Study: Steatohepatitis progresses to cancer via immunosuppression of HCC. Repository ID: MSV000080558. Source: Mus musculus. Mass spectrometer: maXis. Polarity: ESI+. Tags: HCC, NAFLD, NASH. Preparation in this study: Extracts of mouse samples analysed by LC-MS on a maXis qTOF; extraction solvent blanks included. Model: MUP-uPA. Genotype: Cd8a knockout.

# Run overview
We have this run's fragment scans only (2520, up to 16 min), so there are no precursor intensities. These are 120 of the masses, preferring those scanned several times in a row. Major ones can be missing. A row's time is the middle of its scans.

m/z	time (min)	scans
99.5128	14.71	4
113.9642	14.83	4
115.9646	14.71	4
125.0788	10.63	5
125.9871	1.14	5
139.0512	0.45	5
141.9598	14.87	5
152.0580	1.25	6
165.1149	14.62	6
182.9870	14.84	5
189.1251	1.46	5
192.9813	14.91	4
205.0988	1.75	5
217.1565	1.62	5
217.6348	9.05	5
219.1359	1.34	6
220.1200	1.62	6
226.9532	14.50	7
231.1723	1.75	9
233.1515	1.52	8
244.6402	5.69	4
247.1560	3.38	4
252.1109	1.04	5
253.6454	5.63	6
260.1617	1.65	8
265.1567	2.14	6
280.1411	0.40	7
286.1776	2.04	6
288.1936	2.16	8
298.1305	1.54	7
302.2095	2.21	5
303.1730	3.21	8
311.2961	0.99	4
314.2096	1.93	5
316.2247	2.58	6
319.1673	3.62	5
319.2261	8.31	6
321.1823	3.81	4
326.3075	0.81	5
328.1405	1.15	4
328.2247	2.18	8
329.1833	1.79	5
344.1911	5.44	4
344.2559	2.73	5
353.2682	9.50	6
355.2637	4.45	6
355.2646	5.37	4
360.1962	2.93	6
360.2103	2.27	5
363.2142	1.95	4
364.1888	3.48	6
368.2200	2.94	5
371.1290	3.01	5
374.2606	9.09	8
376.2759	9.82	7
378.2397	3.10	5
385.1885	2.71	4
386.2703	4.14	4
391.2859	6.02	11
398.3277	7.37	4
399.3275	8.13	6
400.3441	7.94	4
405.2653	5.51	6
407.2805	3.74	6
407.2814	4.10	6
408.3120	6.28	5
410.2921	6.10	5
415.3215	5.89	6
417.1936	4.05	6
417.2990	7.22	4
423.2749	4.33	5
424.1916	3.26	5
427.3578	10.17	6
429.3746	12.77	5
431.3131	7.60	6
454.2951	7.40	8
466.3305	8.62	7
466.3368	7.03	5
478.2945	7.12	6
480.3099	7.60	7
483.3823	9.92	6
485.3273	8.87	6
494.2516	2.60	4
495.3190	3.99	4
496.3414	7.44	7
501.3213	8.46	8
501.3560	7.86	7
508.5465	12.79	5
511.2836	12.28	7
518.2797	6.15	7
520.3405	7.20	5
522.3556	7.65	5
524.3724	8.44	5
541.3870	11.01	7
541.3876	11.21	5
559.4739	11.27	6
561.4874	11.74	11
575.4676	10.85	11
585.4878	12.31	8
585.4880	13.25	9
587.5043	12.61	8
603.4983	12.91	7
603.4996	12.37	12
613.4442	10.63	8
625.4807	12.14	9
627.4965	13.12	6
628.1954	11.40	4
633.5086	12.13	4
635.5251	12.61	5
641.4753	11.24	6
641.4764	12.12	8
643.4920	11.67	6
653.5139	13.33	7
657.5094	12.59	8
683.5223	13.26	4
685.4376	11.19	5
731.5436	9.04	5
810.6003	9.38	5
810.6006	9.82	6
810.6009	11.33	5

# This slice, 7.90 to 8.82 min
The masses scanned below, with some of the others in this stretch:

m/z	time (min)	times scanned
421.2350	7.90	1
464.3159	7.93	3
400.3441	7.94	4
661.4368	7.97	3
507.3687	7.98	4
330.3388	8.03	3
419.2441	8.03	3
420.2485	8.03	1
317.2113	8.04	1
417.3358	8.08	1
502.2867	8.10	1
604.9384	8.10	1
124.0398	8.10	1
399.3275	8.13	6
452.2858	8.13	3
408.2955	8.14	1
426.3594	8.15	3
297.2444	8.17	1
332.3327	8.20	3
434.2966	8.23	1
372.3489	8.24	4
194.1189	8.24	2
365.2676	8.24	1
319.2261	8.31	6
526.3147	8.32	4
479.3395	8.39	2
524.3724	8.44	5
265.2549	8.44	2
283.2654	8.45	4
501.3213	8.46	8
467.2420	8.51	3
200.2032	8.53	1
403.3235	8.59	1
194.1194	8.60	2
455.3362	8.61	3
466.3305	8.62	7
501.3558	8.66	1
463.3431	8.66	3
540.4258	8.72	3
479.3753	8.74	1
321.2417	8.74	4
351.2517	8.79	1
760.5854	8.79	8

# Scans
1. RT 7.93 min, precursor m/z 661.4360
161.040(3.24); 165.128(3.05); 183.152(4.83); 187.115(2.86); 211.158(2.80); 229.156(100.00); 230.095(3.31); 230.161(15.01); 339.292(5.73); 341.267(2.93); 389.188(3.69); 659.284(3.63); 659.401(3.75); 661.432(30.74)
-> Best ion formula, uncertain: C36H61N4O5S+. A better scan would help confirm this.
Peak formulas, by exact mass:
661.432 precursor
339.292 C21H39O3+
229.156 C11H21N2O3+
183.152 C10H19N2O+

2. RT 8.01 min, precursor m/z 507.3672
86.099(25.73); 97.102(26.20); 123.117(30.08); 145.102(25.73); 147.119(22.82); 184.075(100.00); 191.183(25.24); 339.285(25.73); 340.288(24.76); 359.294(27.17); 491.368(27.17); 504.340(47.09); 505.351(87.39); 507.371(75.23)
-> By mass alone: 97.102 C7H13+, 86.099 C5H12N+.

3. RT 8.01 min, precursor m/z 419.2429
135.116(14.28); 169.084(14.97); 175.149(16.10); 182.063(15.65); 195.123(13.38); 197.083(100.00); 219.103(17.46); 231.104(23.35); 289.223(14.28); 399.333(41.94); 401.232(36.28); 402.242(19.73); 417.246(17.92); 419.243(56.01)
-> Composition C24H35O6+; not identified further. A better scan would help confirm this.
Peak formulas, by exact mass:
419.243 precursor
401.232 C24H33O5+ (loss of H2O)
231.104 C14H15O3+
219.103 C13H15O3+
197.083 C10H13O4+
195.123 C8H19O5+
175.149 C13H19+
135.116 C10H15+

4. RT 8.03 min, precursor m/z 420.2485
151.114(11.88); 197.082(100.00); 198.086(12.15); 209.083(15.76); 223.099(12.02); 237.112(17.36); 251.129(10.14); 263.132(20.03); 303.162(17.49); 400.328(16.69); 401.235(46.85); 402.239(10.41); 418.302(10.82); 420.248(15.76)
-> Best ion formula, uncertain: C24H35O6+. What was isolated is the M+1 isotope of that ion.

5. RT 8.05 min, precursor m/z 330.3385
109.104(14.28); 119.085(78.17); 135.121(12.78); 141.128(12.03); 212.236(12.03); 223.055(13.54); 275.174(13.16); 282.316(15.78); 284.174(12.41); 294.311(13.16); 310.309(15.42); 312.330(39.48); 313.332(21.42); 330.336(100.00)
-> Best ion formula, uncertain: C20H44NO2+.

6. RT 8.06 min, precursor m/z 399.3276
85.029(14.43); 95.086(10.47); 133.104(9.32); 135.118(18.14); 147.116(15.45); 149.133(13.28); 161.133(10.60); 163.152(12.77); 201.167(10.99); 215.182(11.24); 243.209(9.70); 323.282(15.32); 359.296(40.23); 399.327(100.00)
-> Composition C27H43O2+; not identified further. Likely class: Steroids and steroid derivatives.
Peak formulas, by exact mass:
399.327 precursor
359.296 C24H39O2+ (loss of C3H4)
243.209 C18H27+
215.182 C16H23+
201.167 C15H21+
161.133 C12H17+
149.133 C11H17+
147.116 C11H15+
135.118 C10H15+
95.086 C7H11+
85.029 C4H5O2+

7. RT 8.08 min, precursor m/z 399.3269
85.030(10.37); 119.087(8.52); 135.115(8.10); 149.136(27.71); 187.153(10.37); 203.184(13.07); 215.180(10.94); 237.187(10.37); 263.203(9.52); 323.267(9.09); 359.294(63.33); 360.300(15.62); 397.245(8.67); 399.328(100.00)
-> Best ion formula, uncertain: C27H43O2+.
Peak formulas, by exact mass:
399.328 precursor
359.294 C24H39O2+ (loss of C3H4)
263.203 C17H27O2+
237.187 C15H25O2+
215.180 C16H23+
119.087 C9H11+
85.030 C4H5O2+

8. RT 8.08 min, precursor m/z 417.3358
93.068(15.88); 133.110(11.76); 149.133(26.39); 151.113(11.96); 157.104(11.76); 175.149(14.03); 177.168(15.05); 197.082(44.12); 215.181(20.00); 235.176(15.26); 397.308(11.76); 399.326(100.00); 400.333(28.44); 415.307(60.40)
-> Best ion formula, uncertain: C27H45O3+.

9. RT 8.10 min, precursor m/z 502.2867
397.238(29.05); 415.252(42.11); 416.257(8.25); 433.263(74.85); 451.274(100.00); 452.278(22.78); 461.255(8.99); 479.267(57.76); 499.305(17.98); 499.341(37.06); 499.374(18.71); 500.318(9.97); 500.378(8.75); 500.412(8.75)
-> Tentatively the lipid LPE 18:1 (C23H46NO7P, [M+Na]+). Another ion of the same compound would help confirm this.

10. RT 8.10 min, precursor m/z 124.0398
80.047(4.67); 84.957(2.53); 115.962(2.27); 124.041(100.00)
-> Best ion formula, uncertain: C6H6NO2+.

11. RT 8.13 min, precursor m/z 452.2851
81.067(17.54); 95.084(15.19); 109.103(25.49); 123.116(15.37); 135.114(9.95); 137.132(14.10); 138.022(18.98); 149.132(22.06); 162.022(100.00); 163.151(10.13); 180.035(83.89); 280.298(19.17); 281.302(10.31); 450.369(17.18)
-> C25H42NO4S+; most likely C25H41NO4S as [M+H]+. No structure assigned.
Peak formulas, by exact mass:
280.298 C19H38N+
180.035 C5H10NO4S+
162.022 C5H8NO3S+
149.132 C11H17+
138.022 C3H8NO3S+
137.132 C10H17+
123.116 C9H15+
109.103 C8H13+
Structure candidates for C25H41NO4S [M+H]+, most likely first:
0.54 CC(=O)NC(CS(=O)CC=C(C)CCC=C(C)CCC=C(C)CCC=C(C)C)C(=O)O
0.46 none of these

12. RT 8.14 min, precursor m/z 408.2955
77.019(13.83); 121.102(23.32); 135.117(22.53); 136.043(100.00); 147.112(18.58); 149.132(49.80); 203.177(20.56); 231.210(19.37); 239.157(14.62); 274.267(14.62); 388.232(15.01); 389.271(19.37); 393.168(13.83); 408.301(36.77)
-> Best ion formula, uncertain: C24H42NO2S+. A better scan would help confirm this.
Peak formulas, by exact mass:
231.210 C17H27+
149.132 C11H17+
136.043 C4H10NO2S+
135.117 C10H15+
121.102 C9H13+
Structure candidates for C24H41NO2S [M+H]+, most likely first:
0.15 COC(=O)C(N)CSCC=C(C)CCC=C(C)CCC=C(C)CCC=C(C)C
0.04 COC(=O)C(N)CSC(C=C(C)CCC=C(C)C)CC=C(C)CCC=C(C)C
0.03 CC(C)=CCCC(C)=CCCC(C)=CCCC(C)=CCN(C)C(CS)C(=O)O
0.78 none of these

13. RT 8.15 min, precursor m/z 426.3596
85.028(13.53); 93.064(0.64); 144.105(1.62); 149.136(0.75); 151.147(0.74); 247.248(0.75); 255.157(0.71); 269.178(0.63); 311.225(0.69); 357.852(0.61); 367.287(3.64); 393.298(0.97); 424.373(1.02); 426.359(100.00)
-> Composition C25H48NO4+; not identified further. Likely class: Fatty Acyls.
Peak formulas, by exact mass:
426.359 precursor
367.287 C22H39O4+ (loss of C3H9N)
311.225 C18H31O4+
269.178 C15H25O4+
151.147 C11H19+
85.028 C4H5O2+

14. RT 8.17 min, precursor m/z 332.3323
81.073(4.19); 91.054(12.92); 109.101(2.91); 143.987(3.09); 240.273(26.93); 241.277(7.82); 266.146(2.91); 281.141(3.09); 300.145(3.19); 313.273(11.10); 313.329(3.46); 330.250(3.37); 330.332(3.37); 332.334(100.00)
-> Best ion formula, uncertain: C23H42N+.

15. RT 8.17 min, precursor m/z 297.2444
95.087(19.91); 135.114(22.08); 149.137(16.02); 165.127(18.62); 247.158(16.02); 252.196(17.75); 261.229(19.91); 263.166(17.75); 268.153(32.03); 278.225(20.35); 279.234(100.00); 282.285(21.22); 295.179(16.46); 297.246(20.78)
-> Composition C18H33O3+; not identified further. Some main peaks are unassigned, so the spectrum may be mixed.

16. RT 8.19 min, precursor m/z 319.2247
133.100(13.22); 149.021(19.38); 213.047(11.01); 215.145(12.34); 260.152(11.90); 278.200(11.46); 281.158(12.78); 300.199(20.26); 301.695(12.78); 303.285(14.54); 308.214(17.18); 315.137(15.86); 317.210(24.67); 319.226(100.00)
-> Best ion formula, uncertain: C20H31O3+. A better scan would help confirm this. Some main peaks are unassigned, so the spectrum may be mixed.

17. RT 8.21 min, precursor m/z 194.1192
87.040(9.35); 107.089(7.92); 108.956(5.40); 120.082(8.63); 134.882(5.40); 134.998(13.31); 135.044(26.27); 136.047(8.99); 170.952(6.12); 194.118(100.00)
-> Composition C11H16NO2+; not identified further. A better scan would help confirm this.

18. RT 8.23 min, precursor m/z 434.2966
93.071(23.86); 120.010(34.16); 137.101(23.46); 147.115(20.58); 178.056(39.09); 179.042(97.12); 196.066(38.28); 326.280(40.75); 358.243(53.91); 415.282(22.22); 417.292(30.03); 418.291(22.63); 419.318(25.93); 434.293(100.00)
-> Best ion formula, uncertain: C22H44NO5S+. A better scan would help confirm this.
Peak formulas, by exact mass:
434.293 precursor
358.243 C19H36NO3S+ (loss of C3H8O2)
196.066 C6H14NO4S+
178.056 C6H12NO3S+
93.071 C7H9+
Structure candidates for C22H43NO5S [M+H]+, most likely first:
0.24 CCCCCCCCCCCCCCCC(=O)NC(CSCC(O)CO)C(=O)O
0.09 4-ethylsulfonyl-2-(hexadecanoylamino)butanoic acid, CCCCCCCCCCCCCCCC(=O)NC(CCS(=O)(=O)CC)C(=O)O
0.03 CCCCCCCCCCCCCCCC(=O)NC(CSC(C)C(O)O)C(=O)O
0.64 none of these

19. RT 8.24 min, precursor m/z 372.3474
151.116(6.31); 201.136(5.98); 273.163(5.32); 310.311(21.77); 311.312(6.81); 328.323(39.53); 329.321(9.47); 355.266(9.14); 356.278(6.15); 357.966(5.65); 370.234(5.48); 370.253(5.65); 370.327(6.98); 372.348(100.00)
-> Best ion formula, uncertain: C22H46NO3+.

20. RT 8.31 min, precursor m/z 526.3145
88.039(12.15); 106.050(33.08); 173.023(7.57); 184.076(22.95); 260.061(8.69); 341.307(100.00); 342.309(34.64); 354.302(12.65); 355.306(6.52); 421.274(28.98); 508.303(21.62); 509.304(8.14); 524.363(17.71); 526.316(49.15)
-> Probably LPS 18:0, C24H48NO9P, as [M+H]+.
Peak formulas, by exact mass:
526.316 precursor
508.303 C24H47NO8P+ (loss of H2O)
421.274 C21H42O6P+
354.302 C21H40NO3+
341.307 C21H41O3+
106.050 C3H8NO3+
88.039 C3H6NO2+

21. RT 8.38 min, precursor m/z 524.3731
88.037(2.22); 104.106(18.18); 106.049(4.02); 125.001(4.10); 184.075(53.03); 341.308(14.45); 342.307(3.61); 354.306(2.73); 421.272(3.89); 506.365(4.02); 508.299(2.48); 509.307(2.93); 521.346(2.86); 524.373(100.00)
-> LPC 18:0, C26H54NO7P, [M+H]+; lysophosphatidylcholine by its class-specific fragments. The spectrum gives chain length, not branching or attachment site.
Peak formulas, by exact mass:
524.373 precursor
506.365 C26H53NO6P+ (loss of H2O)
421.272 C21H42O6P+
341.308 C21H41O3+
125.001 C2H6O4P+
106.049 C3H8NO3+
104.106 C5H14NO+

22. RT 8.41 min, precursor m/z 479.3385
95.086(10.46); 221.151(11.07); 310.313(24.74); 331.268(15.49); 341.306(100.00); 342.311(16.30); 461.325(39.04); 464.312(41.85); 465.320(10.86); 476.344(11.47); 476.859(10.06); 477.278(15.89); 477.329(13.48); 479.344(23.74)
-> Best ion formula, uncertain: C28H47O6+. A better scan would help confirm this.
Peak formulas, by exact mass:
479.344 precursor
465.320 C27H45O6+ (loss of CH2)
461.325 C28H45O5+ (loss of H2O)
341.306 C21H41O3+
331.268 C22H35O2+
95.086 C7H11+
Structure candidates for C28H46O6 [M+H]+, most likely first:
0.11 CC1CC2(OC3CC4C5CCC6CC(O)C(O)CC6(C)C5C(O)CC4(C)C3C2(C)O)OC1(C)C
0.05 CC1CC2(OC3CC4C5CCC6CC(O)CCC6(C)C5C(O)CC4(C)C3C2(O)CO)OC1(C)C
0.84 none of these

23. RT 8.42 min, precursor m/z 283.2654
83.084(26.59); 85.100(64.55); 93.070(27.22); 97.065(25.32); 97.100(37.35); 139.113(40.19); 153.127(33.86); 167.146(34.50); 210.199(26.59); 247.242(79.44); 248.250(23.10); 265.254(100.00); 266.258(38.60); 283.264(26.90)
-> Composition C18H35O2+; not identified further.
Peak formulas, by exact mass:
283.264 precursor
265.254 C18H33O+ (loss of H2O)
247.242 C18H31+ (loss of 2 H2O)
153.127 C10H17O+
139.113 C9H15O+
97.100 C7H13+
97.065 C6H9O+
93.070 C7H9+
85.100 C6H13+
83.084 C6H11+

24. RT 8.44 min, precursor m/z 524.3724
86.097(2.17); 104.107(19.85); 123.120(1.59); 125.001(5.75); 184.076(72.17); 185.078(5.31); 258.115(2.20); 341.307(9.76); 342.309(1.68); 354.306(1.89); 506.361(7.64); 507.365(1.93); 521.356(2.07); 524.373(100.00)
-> LPC 18:0, C26H54NO7P, [M+H]+; lysophosphatidylcholine by its class-specific fragments. Branching and the place of the chain on the backbone are not determined.
Peak formulas, by exact mass:
524.373 precursor
506.361 C26H53NO6P+ (loss of H2O)
341.307 C21H41O3+
125.001 C2H6O4P+
104.107 C5H14NO+

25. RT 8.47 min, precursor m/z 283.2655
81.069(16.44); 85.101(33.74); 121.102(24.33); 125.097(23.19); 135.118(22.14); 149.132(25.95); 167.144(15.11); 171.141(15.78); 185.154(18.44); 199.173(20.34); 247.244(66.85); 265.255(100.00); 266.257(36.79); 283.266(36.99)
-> Composition C18H35O2+; not identified further.
Peak formulas, by exact mass:
283.266 precursor
265.255 C18H33O+ (loss of H2O)
247.244 C18H31+ (loss of 2 H2O)
185.154 C11H21O2+ (loss of C7H14)
167.144 C11H19O+
149.132 C11H17+
135.118 C10H15+
125.097 C8H13O+
121.102 C9H13+
85.101 C6H13+
81.069 C6H9+

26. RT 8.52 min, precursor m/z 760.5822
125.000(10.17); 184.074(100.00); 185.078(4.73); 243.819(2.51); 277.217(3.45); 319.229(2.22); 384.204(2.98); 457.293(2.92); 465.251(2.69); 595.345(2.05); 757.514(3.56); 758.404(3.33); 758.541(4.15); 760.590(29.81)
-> Tentatively the lipid PC 34:1 (C42H82NO8P, [M+H]+). A better scan would help confirm this.
Peak formulas, by exact mass:
760.590 precursor
184.074 C5H15NO4P+
125.000 C2H6O4P+

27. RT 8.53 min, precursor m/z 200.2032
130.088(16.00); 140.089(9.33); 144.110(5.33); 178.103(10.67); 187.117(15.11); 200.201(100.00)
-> Best ion formula, uncertain: C12H26NO+. A better scan would help confirm this.

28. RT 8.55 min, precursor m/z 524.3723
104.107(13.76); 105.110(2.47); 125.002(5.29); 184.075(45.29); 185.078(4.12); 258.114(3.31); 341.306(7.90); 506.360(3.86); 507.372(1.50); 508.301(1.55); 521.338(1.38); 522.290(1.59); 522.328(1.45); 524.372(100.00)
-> [M+H]+ of LPC 18:0, C26H54NO7P (rule-based lipid annotation). Branching and the place of the chain on the backbone are not determined.
Peak formulas, by exact mass:
524.372 precursor
506.360 C26H53NO6P+ (loss of H2O)
341.306 C21H41O3+
125.002 C2H6O4P+
104.107 C5H14NO+

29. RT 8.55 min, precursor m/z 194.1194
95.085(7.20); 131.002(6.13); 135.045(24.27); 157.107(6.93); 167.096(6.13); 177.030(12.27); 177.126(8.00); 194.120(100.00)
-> Best ion formula, uncertain: C11H16NO2+.
Peak formulas, by exact mass:
194.120 precursor
135.045 C8H7O2+ (loss of C3H9N)
95.085 C7H11+ (loss of C4H5NO2)
Structure candidates for C11H15NO2 [M+H]+, most likely first:
0.14 1,3-Benzodioxolylbutanamine, CCC(N)Cc1ccc2c(c1)OCO2
0.86 none of these

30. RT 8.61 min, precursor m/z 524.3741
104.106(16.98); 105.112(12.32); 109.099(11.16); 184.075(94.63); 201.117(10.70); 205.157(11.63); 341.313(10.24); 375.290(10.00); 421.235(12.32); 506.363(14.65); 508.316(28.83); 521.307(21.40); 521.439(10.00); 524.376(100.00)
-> [M+H]+ of LPC 18:0, C26H54NO7P (rule-based lipid annotation).
Peak formulas, by exact mass:
524.376 precursor
506.363 C26H53NO6P+ (loss of H2O)
375.290 C24H39O3+
104.106 C5H14NO+

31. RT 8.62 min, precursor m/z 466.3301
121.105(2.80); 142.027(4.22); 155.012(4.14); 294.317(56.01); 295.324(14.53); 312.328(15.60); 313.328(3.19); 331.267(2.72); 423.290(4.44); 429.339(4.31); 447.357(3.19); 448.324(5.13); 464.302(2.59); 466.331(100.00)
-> C23H49NO6P+; most likely C23H48NO6P as [M+H]+. No structure assigned. Likely class: Glycerophospholipids.
Peak formulas, by exact mass:
466.331 precursor
448.324 C23H47NO5P+ (loss of H2O)
423.290 C21H44O6P+ (loss of C2H5N)
331.267 C22H35O2+
312.328 C20H42NO+
294.317 C20H40N+
142.027 C2H9NO4P+
Structure candidates for C23H48NO6P [M+H]+, most likely first:
0.09 CCCCCCCCC=CCCCCCCCCNCCOP(=O)(O)OCC(O)CO (in silico)
0.91 none of these

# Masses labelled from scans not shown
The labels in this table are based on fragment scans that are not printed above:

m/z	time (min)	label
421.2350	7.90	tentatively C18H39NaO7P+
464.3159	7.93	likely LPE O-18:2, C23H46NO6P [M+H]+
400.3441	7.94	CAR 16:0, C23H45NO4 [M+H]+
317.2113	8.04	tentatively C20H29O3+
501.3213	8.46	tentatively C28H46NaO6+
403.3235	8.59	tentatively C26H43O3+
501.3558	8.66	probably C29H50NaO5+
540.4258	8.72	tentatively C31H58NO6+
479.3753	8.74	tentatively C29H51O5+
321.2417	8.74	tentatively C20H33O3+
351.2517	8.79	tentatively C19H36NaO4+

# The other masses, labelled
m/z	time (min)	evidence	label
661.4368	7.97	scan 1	tentatively C36H61N4O5S+
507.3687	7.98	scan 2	unlabelled
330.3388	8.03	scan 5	tentatively C20H44NO2+
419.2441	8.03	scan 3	probably C24H35O6+
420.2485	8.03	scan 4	perhaps an isotope peak of C24H35O6+
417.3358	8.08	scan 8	tentatively C27H45O3+
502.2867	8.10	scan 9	tentatively LPE 18:1, C23H46NO7P [M+Na]+
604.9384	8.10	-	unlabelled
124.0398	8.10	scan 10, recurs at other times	tentatively C6H6NO2+ (perhaps background, or a peak's tail)
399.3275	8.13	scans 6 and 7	C27H43O2+
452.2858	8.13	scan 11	probably C25H41NO4S [M+H]+
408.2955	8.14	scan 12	tentatively C24H42NO2S+
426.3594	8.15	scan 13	C25H48NO4+
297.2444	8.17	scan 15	probably C18H33O3+ (the spectrum may be mixed)
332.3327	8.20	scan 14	tentatively C23H42N+
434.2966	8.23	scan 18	tentatively C22H44NO5S+
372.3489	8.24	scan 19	tentatively C22H46NO3+
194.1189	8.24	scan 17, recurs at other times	probably C11H16NO2+ (perhaps background, or a peak's tail)
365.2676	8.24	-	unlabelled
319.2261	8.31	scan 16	tentatively C20H31O3+ (the spectrum may be mixed)
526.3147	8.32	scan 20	likely LPS 18:0, C24H48NO9P [M+H]+
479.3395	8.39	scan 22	tentatively C28H47O6+
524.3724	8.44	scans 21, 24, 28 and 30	LPC 18:0, C26H54NO7P [M+H]+
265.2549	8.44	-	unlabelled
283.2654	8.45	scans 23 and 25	C18H35O2+
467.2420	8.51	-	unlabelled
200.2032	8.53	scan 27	tentatively C12H26NO+
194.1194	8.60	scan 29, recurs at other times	tentatively C11H16NO2+ (perhaps background, or a peak's tail)
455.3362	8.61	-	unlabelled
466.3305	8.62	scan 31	probably C23H48NO6P [M+H]+
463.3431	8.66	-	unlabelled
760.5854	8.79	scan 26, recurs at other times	tentatively PC 34:1, C42H82NO8P [M+H]+ (perhaps background, or a peak's tail)